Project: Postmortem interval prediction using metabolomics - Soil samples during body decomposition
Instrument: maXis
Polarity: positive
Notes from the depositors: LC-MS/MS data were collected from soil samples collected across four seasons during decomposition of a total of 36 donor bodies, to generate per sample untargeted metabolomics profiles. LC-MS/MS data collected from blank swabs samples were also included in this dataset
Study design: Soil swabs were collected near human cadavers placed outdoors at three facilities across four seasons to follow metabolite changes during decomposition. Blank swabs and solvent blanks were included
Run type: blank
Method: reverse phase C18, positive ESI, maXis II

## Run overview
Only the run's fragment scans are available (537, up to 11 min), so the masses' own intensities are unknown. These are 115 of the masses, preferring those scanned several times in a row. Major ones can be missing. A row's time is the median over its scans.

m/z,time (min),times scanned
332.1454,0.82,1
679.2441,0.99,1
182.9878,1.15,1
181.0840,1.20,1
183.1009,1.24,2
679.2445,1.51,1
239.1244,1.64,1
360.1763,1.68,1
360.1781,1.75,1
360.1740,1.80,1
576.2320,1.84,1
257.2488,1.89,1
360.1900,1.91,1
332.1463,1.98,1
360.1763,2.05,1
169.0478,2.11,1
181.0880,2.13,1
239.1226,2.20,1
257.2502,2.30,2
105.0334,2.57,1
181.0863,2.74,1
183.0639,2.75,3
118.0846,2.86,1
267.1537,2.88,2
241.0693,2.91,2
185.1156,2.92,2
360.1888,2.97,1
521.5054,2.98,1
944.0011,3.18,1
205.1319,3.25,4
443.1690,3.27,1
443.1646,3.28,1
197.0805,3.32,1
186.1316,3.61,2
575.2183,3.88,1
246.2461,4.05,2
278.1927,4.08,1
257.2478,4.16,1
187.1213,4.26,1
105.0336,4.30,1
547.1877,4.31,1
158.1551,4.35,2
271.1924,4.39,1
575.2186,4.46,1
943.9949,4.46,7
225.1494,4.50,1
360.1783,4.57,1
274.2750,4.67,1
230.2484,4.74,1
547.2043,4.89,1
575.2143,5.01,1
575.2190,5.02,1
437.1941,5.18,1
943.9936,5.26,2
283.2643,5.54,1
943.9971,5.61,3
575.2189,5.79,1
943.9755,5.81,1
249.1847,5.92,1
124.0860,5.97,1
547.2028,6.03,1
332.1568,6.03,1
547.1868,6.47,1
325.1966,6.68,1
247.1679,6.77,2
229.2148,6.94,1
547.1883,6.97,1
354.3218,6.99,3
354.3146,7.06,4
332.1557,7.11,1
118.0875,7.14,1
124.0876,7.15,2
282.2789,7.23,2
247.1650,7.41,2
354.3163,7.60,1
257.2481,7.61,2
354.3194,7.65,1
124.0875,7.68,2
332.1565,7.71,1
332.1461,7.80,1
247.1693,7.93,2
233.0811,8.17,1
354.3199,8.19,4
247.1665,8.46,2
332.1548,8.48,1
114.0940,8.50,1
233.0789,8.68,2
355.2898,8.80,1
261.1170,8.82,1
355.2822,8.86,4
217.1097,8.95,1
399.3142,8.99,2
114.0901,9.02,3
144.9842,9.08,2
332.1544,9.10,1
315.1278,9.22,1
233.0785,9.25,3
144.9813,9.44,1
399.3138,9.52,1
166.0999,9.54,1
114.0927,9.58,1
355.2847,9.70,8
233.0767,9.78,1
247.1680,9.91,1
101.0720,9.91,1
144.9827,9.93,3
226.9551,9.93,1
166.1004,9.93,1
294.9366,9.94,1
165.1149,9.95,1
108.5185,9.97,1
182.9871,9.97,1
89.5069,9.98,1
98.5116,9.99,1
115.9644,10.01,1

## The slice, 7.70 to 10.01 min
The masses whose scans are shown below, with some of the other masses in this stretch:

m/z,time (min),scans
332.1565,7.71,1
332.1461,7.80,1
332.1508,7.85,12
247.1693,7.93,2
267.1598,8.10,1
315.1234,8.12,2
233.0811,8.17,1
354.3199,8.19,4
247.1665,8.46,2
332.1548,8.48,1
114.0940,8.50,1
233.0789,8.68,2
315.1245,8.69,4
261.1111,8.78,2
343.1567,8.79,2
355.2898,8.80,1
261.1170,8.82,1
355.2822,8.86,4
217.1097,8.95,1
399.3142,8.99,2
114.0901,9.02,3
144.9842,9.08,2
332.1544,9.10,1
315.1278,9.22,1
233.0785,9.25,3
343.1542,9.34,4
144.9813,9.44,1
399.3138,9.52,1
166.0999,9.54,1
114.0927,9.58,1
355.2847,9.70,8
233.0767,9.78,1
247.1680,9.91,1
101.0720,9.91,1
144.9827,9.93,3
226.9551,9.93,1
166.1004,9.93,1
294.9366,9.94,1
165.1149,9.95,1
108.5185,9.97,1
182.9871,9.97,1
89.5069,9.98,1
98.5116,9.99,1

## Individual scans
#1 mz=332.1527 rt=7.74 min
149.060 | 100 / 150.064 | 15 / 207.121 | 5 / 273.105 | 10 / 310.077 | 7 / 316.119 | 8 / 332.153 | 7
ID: Assigned product ions: 316.119 C17H18NO5+, 149.060 C9H9O2+. Ion C18H22NO5+, likely [M+NH4]+ of C18H18O5; structure open.
Ranked candidates for C18H18O5 [M+NH4]+: Diethylene glycol dibenzoate, O=C(OCCOCCOC(=O)c1ccccc1)c1ccccc1 (39%) | none of these (61%)

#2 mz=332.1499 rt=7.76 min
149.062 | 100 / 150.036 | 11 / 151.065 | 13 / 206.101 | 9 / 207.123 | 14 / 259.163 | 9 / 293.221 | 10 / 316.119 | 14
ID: Tentative composition C18H22NO5+. This scan alone may not settle the call. Some main peaks are unassigned, so the spectrum may be mixed.

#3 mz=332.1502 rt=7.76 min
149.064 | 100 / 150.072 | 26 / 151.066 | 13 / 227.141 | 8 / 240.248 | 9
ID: Tentative composition C18H22NO5+. This scan alone may not settle the call. Some main peaks are unassigned, so the spectrum may be mixed.

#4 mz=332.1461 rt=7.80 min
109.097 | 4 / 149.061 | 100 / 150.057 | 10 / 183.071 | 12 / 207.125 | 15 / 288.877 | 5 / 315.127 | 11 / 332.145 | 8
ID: Ion C18H22NO5+, likely [M+NH4]+ of C18H18O5; structure open. This scan alone may not settle the call.
Ranked candidates for C18H18O5 [M+NH4]+: Diethylene glycol dibenzoate, O=C(OCCOCCOC(=O)c1ccccc1)c1ccccc1 (32%) | none of these (68%)

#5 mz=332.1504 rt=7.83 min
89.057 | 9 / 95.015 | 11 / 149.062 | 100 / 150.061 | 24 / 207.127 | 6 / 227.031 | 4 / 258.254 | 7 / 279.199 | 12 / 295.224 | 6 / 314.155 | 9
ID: Tentative composition C18H22NO5+. Some main peaks are unassigned, so the spectrum may be mixed.

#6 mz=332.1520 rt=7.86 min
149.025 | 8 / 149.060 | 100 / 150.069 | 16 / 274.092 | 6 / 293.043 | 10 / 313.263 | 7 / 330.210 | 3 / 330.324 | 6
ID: Tentative composition C18H22NO5+. This scan alone may not settle the call.
Ranked candidates for C18H18O5 [M+NH4]+: Diethylene glycol dibenzoate, O=C(OCCOCCOC(=O)c1ccccc1)c1ccccc1 (29%) | none of these (71%)

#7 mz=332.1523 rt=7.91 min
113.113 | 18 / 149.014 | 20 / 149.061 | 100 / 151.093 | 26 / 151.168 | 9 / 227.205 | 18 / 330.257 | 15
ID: Tentative composition C18H22NO5+. This scan alone may not settle the call.
Ranked candidates for C18H18O5 [M+NH4]+: Diethylene glycol dibenzoate, O=C(OCCOCCOC(=O)c1ccccc1)c1ccccc1 (29%) | none of these (71%)

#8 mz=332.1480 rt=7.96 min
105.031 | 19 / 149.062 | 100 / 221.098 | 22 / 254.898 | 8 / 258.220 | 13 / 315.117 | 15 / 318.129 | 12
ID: Ion formula C18H22NO5+; adduct and structure open. This scan alone may not settle the call. Some main peaks are unassigned, so the spectrum may be mixed.

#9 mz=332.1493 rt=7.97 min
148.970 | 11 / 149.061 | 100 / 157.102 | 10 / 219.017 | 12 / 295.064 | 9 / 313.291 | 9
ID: Ion formula C18H22NO5+; adduct and structure open. This scan alone may not settle the call.

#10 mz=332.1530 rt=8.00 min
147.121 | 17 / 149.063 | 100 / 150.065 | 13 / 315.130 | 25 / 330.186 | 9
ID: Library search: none. Formula: undetermined.

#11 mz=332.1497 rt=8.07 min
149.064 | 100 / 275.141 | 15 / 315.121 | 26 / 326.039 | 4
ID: Tentative composition C18H22NO5+. Some main peaks are unassigned, so the spectrum may be mixed.

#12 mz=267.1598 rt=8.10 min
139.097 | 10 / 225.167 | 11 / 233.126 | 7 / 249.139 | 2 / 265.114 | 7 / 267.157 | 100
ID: Tentative composition C15H23O4+. This scan alone may not settle the call.

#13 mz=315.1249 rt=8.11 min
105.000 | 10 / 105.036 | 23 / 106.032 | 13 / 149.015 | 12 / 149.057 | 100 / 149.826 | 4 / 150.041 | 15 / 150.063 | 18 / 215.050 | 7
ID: Tentative composition C18H19O5+. This scan alone may not settle the call. Some main peaks are unassigned, so the spectrum may be mixed.

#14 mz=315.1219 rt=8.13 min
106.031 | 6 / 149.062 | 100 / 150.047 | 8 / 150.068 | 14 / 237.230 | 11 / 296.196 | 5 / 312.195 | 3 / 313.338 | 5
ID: Tentative composition C16H20NaO5+. This scan alone may not settle the call. Some main peaks are unassigned, so the spectrum may be mixed.

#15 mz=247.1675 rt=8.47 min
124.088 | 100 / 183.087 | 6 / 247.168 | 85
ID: Ion formula C12H19N6+; adduct and structure open. This scan alone may not settle the call.

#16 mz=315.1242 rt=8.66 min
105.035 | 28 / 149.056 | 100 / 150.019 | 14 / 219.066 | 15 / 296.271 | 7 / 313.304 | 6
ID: Assigned product ions: 219.066 C12H11O4+, 105.035 C7H5O+. [M+H]+ of C18H18O5; best candidate, uncertain: Diethylene glycol dibenzoate, O=C(OCCOCCOC(=O)c1ccccc1)c1ccccc1. Some main peaks are unassigned, so the spectrum may be mixed.

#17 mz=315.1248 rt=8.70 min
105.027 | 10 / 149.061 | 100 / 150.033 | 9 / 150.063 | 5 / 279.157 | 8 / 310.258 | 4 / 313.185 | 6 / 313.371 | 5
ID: [M+H]+ of C18H18O5, probably Diethylene glycol dibenzoate, O=C(OCCOCCOC(=O)c1ccccc1)c1ccccc1.
Ranked candidates for C18H18O5 [M+H]+: Diethylene glycol dibenzoate, O=C(OCCOCCOC(=O)c1ccccc1)c1ccccc1 (83%) | none of these (17%)

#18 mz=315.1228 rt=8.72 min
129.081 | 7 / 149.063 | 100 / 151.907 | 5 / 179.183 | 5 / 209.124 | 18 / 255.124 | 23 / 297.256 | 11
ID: Tentative composition C18H19O5+. This scan alone may not settle the call. Some main peaks are unassigned, so the spectrum may be mixed.

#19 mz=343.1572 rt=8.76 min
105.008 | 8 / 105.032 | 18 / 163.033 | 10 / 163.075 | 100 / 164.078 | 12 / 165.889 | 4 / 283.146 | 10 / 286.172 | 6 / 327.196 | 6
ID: [M+H]+ of C20H22O5; best candidate, uncertain: Di(propylene glycol) dibenzoate, CC(COCC(C)OC(=O)c1ccccc1)OC(=O)c1ccccc1. This scan alone may not settle the call.
Ranked candidates for C20H22O5 [M+H]+: Di(propylene glycol) dibenzoate, CC(COCC(C)OC(=O)c1ccccc1)OC(=O)c1ccccc1 (69%) | 2-(2-benzoyloxypropoxy)propyl benzoate, CC(COC(=O)c1ccccc1)OCC(C)OC(=O)c1ccccc1 (6%) | none of these (25%)

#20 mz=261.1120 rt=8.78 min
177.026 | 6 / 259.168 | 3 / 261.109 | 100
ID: Tentative composition C15H17O4+. This scan alone may not settle the call.

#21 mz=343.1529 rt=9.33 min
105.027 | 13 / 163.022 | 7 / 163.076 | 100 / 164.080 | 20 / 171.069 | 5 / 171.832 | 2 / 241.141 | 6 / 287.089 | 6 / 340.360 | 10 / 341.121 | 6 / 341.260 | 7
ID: Fragments: 287.089 C16H15O5+, 163.076 C10H11O2+. [M+H]+ of C20H22O5; best candidate, uncertain: Di(propylene glycol) dibenzoate, CC(COCC(C)OC(=O)c1ccccc1)OC(=O)c1ccccc1.
Ranked candidates for C20H22O5 [M+H]+: Di(propylene glycol) dibenzoate, CC(COCC(C)OC(=O)c1ccccc1)OC(=O)c1ccccc1 (70%) | none of these (30%)

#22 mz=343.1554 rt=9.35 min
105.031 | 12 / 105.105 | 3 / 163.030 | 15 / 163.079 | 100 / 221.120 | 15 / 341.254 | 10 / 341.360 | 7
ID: [M+H]+ of C20H22O5, probably Di(propylene glycol) dibenzoate, CC(COCC(C)OC(=O)c1ccccc1)OC(=O)c1ccccc1. Some main peaks are unassigned, so the spectrum may be mixed.

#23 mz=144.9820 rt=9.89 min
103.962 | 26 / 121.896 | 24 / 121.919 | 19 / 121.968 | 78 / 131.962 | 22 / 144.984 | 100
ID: Tentative composition C5H2N2NaS+. This scan alone may not settle the call. Some main peaks are unassigned, so the spectrum may be mixed.

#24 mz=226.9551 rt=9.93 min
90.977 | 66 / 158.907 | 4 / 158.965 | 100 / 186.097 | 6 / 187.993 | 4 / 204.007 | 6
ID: Likely inorganic or metal-containing ion. This scan alone may not settle the call.

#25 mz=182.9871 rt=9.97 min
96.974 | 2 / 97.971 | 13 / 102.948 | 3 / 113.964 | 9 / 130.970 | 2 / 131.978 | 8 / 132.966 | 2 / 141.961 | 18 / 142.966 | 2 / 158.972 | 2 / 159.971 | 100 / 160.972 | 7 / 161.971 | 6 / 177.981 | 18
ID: Likely inorganic or metal-containing ion.

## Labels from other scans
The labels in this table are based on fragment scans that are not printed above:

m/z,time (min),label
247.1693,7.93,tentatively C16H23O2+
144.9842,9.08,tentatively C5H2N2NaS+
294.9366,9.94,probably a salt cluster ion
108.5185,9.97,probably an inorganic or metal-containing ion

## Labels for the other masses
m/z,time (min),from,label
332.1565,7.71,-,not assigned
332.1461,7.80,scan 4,probably C18H18O5 [M+NH4]+
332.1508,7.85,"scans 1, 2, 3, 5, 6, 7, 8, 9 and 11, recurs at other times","probably C18H18O5 [M+NH4]+ (perhaps background, or a peak's tail)"
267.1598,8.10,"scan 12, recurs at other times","tentatively C15H23O4+ (perhaps background, or a peak's tail)"
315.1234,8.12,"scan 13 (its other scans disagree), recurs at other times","tentatively C18H19O5+ (the spectrum may be mixed) (perhaps background, or a peak's tail)"
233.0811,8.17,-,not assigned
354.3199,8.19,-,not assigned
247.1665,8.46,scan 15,probably C12H19N6+
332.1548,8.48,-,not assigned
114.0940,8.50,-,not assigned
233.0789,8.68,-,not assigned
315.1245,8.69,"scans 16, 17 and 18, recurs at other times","likely Diethylene glycol dibenzoate, C18H18O5 [M+H]+, usually a lab contaminant (perhaps background, or a peak's tail)"
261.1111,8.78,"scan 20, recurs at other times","tentatively C15H17O4+ (perhaps background, or a peak's tail)"
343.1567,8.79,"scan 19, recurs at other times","tentatively Di(propylene glycol) dibenzoate, C20H22O5 [M+H]+, usually a lab contaminant (perhaps background, or a peak's tail)"
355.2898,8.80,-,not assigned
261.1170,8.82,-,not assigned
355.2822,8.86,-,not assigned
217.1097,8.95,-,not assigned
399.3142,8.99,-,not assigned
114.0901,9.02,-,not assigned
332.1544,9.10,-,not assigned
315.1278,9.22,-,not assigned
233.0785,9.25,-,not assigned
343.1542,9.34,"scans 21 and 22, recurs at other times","likely Di(propylene glycol) dibenzoate, C20H22O5 [M+H]+ (the spectrum may be mixed), usually a lab contaminant (perhaps background, or a peak's tail)"
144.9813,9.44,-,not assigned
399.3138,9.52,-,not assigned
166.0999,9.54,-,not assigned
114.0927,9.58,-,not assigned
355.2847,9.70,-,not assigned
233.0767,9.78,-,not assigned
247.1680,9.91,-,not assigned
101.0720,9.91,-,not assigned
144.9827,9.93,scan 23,tentatively C5H2N2NaS+ (the spectrum may be mixed)
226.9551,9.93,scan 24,probably an inorganic or metal-containing ion
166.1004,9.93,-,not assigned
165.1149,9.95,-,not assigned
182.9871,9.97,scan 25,probably an inorganic or metal-containing ion
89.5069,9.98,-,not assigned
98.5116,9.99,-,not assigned